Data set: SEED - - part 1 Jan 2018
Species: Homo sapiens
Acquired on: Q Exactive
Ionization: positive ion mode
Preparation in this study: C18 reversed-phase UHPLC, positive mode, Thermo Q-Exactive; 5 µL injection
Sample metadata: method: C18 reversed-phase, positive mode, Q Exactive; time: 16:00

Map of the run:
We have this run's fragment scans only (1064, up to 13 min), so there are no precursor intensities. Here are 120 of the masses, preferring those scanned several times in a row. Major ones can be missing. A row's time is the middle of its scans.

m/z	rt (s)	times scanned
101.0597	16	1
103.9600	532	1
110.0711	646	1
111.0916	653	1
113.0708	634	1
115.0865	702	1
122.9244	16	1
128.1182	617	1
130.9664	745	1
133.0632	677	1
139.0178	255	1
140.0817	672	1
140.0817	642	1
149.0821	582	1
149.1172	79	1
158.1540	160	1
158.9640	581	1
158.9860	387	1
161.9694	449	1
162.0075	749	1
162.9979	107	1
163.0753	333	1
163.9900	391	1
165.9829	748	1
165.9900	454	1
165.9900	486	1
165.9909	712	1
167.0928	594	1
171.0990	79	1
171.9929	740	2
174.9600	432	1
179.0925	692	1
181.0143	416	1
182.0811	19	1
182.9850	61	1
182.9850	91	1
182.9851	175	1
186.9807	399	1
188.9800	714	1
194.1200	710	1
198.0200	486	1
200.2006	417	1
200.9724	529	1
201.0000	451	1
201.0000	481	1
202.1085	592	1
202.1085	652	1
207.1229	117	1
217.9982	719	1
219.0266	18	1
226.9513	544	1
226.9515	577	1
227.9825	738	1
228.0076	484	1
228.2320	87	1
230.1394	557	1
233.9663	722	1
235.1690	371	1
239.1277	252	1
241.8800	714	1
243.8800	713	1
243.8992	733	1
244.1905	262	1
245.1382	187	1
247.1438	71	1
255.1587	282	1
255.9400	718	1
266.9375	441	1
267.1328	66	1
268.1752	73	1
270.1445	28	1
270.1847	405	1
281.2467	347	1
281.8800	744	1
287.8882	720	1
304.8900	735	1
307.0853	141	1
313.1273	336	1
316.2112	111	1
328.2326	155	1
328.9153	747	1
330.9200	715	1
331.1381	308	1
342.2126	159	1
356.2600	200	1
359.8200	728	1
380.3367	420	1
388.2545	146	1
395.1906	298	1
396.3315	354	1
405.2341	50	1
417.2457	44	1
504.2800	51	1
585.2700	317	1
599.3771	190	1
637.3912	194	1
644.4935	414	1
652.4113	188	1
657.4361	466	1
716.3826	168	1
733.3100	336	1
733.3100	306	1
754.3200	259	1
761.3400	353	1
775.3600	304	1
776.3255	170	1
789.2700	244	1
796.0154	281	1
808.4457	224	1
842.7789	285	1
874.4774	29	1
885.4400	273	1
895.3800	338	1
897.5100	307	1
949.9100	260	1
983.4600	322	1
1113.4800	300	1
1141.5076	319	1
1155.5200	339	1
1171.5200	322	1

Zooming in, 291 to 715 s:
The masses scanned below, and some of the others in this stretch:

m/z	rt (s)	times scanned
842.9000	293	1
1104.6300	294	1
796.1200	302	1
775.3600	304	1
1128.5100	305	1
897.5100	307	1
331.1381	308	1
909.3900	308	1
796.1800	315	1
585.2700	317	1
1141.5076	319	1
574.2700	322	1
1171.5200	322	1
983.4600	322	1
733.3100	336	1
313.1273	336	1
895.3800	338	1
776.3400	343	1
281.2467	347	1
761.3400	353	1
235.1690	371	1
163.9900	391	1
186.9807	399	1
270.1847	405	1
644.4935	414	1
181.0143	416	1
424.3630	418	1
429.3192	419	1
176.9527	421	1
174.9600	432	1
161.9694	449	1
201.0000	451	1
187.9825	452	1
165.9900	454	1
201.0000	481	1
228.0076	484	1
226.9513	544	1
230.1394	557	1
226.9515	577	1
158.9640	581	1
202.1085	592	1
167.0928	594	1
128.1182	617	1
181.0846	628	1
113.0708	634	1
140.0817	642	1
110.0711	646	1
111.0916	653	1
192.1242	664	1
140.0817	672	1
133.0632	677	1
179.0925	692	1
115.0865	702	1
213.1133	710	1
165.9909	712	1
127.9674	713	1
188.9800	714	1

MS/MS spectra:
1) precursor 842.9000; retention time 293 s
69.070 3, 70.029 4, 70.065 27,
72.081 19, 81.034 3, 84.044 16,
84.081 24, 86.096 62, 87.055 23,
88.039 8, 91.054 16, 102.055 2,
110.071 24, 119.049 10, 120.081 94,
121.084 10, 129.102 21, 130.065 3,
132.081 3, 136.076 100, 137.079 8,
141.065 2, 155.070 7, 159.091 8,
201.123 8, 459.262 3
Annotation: Low-mass fragments fit 159.091 C10H11N2+, 129.102 C6H13N2O+, 120.081 C8H10N+, 91.054 C7H7+, 88.039 C3H6NO2+, 87.055 C3H7N2O+, 86.096 C5H12N+, 84.081 C5H10N+, 84.044 C4H6NO+, 72.081 C4H10N+, 70.065 C4H8N+. Formula: undetermined. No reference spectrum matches.

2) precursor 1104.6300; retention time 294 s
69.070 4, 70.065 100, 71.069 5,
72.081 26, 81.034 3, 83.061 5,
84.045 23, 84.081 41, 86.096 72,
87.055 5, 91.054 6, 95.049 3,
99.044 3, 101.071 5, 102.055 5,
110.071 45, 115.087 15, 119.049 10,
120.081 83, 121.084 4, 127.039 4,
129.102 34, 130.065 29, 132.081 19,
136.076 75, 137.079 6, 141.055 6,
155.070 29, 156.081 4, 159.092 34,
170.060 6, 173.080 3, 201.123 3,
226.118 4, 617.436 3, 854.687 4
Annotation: Low-mass fragments fit 159.092 C10H11N2+, 132.081 C9H10N+, 130.065 C9H8N+, 120.081 C8H10N+, 115.087 C5H11N2O+, 101.071 C4H9N2O+, 91.054 C7H7+, 87.055 C3H7N2O+, 86.096 C5H12N+, 84.081 C5H10N+, 84.045 C4H6NO+, 83.061 C4H7N2+, 72.081 C4H10N+, 70.065 C4H8N+. Formula: undetermined. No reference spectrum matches.

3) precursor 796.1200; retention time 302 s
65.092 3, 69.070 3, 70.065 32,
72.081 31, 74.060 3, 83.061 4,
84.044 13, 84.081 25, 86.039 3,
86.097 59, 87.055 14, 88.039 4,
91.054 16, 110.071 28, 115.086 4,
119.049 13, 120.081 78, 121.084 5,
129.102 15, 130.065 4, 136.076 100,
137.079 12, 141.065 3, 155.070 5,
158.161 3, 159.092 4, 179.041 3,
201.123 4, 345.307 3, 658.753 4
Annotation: Low-mass fragments fit 129.102 C6H13N2O+, 120.081 C8H10N+, 91.054 C7H7+, 87.055 C3H7N2O+, 86.097 C5H12N+, 84.081 C5H10N+, 84.044 C4H6NO+, 72.081 C4H10N+, 70.065 C4H8N+. Formula: undetermined. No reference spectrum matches.

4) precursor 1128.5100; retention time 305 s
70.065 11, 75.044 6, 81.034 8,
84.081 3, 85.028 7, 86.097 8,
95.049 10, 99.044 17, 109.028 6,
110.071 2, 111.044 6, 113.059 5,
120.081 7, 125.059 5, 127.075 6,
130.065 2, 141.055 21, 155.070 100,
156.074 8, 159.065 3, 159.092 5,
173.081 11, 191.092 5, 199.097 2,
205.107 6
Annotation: Low-mass fragments fit 159.092 C10H11N2+, 120.081 C8H10N+, 86.097 C5H12N+, 85.028 C4H5O2+, 81.034 C5H5O+, 75.044 C3H7O2+, 70.065 C4H8N+. Formula: undetermined. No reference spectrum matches.

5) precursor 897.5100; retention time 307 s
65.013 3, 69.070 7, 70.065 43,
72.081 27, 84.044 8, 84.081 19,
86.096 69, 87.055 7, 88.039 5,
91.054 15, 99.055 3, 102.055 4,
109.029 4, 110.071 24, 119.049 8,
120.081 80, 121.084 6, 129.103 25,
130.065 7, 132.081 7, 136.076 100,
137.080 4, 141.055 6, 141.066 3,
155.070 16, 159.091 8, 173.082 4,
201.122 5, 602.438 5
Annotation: Low-mass fragments fit 159.091 C10H11N2+, 155.070 C8H11O3+, 141.055 C7H9O3+, 132.081 C9H10N+, 130.065 C9H8N+, 129.103 C6H13N2O+, 120.081 C8H10N+, 110.071 C5H8N3+, 91.054 C7H7+, 88.039 C3H6NO2+, 87.055 C3H7N2O+, 86.096 C5H12N+, 84.081 C5H10N+, 84.044 C4H6NO+, 72.081 C4H10N+, 70.065 C4H8N+, 69.070 C5H9+. Formula: undetermined. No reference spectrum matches.

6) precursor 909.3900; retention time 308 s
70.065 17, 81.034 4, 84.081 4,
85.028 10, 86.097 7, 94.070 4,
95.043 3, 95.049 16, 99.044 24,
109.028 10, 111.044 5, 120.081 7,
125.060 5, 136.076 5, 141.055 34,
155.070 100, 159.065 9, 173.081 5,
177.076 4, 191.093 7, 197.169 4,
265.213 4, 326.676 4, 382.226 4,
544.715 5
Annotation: Low-mass fragments fit 136.076 C8H10NO+, 120.081 C8H10N+, 86.097 C5H12N+, 85.028 C4H5O2+, 70.065 C4H8N+. Formula: undetermined. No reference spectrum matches.

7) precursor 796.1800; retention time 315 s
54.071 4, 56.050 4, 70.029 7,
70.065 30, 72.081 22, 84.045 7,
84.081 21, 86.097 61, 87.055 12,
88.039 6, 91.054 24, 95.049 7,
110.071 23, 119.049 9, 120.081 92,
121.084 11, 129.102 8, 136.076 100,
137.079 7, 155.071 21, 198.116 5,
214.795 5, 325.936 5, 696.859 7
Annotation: Low-mass fragments fit 155.071 C8H11O3+, 120.081 C8H10N+, 95.049 C6H7O+, 91.054 C7H7+, 88.039 C3H6NO2+, 87.055 C3H7N2O+, 86.097 C5H12N+, 84.081 C5H10N+, 84.045 C4H6NO+, 72.081 C4H10N+, 70.065 C4H8N+, 70.029 C3H4NO+. Formula: undetermined. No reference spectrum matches.

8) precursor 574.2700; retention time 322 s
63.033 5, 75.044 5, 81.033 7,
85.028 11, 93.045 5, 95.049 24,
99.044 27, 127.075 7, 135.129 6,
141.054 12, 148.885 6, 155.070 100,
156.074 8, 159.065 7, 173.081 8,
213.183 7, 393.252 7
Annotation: Likely formula C23H40O15 ([M+NH4]+, ion C23H44NO15+).
Annotated peaks: m/z 75.044 C3H7O2+; m/z 81.033 C5H5O+; m/z 85.028 C4H5O2+; m/z 95.049 C6H7O+; m/z 99.044 C5H7O2+; m/z 127.075 C7H11O2+; m/z 141.054 C7H9O3+; m/z 155.070 C8H11O3+; m/z 159.065 C7H11O4+; m/z 173.081 C8H13O4+

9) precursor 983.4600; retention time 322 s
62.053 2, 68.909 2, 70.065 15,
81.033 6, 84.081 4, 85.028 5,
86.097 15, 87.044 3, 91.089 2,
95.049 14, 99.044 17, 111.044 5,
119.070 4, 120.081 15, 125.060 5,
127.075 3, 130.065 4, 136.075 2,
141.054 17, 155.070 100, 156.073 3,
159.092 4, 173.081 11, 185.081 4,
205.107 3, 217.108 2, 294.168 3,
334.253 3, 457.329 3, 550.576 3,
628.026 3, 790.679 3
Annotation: Low-mass fragments fit 120.081 C8H10N+, 86.097 C5H12N+, 70.065 C4H8N+. Formula: undetermined. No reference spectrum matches.

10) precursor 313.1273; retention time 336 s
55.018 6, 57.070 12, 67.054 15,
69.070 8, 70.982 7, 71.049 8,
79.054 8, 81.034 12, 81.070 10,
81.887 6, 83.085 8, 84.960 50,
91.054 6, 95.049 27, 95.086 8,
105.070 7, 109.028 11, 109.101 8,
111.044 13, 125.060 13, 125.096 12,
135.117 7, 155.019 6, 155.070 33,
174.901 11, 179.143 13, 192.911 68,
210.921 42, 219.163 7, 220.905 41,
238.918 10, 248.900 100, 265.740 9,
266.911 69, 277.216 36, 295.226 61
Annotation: Tentative composition C15H21O7+. This spectrum alone may not be enough to confirm it. Some main peaks are unassigned, so the spectrum may be mixed.

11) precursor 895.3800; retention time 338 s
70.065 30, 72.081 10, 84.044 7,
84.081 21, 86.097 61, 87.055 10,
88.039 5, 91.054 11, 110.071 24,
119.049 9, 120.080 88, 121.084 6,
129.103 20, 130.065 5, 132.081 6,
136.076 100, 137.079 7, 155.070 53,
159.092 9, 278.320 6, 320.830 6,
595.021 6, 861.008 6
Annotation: Low-mass fragments fit 159.092 C10H11N2+, 155.070 C8H11O3+, 132.081 C9H10N+, 130.065 C9H8N+, 129.103 C6H13N2O+, 120.080 C8H10N+, 110.071 C5H8N3+, 91.054 C7H7+, 87.055 C3H7N2O+, 86.097 C5H12N+, 84.081 C5H10N+, 84.044 C4H6NO+, 72.081 C4H10N+, 70.065 C4H8N+. Formula: undetermined. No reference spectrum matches.

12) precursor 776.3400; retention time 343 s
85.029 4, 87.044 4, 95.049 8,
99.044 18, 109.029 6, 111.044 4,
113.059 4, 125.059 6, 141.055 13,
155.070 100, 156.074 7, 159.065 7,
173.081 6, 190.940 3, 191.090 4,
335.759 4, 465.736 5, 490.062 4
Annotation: Low-mass fragments fit 109.029 C6H5O2+, 95.049 C6H7O+. Formula: undetermined. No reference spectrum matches.

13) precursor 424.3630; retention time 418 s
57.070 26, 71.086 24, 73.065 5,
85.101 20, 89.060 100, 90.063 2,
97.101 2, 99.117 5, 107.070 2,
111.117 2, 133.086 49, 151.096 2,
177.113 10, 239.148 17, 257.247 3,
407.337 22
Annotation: [M+NH4]+ of C22H46O6; a weak lead is Laureth-5, CCCCCCCCCCCCOCCOCCOCCOCCOCCO or something close to it. Likely class: Organooxygen compounds.
Annotated peaks: m/z 57.070 C4H9+; m/z 71.086 C5H11+; m/z 73.065 C4H9O+; m/z 85.101 C6H13+; m/z 99.117 C7H15+; m/z 239.148 C10H23O6+ (C12H27N lost); m/z 407.337 C22H47O6+ (NH3 lost)

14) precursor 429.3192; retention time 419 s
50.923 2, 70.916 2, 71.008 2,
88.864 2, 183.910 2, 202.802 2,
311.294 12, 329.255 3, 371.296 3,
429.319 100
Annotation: Comes out with scan 13, and the two masses fit one molecule, C22H46O6, as [M+NH4]+ there and [M+Na]+ here. Going by this scan only: Tentative composition C24H45O6+. This scan alone may not settle the call.

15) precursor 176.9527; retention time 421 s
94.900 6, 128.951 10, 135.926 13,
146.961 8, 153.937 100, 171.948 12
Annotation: Likely inorganic or metal-containing ion.

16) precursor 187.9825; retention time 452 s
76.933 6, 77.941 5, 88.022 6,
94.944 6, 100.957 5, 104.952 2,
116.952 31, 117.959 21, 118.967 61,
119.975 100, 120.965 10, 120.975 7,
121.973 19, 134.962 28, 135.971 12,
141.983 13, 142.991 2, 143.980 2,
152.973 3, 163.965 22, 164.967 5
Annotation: Likely inorganic or metal-containing ion.

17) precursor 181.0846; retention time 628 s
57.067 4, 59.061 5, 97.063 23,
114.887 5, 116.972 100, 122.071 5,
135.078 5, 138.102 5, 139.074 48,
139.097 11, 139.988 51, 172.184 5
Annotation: Losses from the precursor: C2H2O to 139.074. Low-mass fragments fit 122.071 C6H8N3+. Formula: undetermined. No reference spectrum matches.

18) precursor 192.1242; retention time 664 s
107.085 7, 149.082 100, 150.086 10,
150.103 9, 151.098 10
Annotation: Likely formula C9H13N5 ([M+H]+, ion C9H14N5+).
Annotated peaks: m/z 149.082 C7H9N4+ (C2H5N lost); m/z 150.103 C8H12N3+ (CH2N2 lost); m/z 151.098 C7H11N4+ (C2H3N lost)

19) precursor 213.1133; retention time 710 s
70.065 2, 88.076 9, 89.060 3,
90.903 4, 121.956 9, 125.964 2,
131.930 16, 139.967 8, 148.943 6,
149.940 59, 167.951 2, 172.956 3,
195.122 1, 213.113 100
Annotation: Likely inorganic or metal-containing ion.

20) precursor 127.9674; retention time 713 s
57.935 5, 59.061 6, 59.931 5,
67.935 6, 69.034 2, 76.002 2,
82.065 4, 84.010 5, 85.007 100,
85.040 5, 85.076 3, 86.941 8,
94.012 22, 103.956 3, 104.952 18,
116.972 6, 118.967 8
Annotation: Formula: undetermined. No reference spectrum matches.

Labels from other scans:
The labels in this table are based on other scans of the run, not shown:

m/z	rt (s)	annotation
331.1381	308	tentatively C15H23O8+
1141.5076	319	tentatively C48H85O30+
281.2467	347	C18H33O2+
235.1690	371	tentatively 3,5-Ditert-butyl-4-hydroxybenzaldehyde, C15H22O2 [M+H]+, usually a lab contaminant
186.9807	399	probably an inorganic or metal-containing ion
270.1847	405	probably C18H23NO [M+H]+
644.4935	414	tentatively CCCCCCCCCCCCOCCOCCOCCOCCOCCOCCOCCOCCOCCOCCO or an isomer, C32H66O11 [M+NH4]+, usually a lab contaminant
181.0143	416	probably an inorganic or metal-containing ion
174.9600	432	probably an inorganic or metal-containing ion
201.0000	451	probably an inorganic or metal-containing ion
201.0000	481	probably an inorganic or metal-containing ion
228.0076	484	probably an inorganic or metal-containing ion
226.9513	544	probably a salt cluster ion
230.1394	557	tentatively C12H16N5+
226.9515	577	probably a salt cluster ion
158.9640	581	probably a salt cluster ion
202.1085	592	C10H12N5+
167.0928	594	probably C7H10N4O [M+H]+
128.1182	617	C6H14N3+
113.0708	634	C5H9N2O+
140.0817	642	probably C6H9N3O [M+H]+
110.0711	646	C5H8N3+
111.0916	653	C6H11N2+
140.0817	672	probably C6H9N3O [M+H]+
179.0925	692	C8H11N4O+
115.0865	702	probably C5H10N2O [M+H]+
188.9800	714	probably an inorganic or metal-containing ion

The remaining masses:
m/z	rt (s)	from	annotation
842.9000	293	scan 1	no label
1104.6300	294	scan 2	no label
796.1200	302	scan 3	no label
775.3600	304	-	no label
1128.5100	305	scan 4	no label
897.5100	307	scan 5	no label
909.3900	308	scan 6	no label
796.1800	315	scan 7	no label
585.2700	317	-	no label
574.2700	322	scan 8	probably C23H40O15 [M+NH4]+
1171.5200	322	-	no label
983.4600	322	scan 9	no label
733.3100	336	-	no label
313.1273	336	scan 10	tentatively C15H21O7+ (the spectrum may be mixed)
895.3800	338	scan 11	no label
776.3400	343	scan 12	no label
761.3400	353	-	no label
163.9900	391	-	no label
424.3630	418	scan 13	tentatively Laureth-5 or an isomer, C22H46O6 [M+NH4]+, usually a lab contaminant
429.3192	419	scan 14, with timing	tentatively C24H45O6+, though it may just be [M+Na]+ of the molecule that gives 424.3630 (tentatively Laureth-5 or an isomer), usually a lab contaminant
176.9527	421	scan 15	probably an inorganic or metal-containing ion
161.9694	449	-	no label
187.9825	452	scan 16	probably an inorganic or metal-containing ion
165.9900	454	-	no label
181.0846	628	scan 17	no label
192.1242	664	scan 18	probably C9H13N5 [M+H]+
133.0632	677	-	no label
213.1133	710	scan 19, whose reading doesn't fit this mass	no label
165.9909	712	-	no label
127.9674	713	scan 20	no label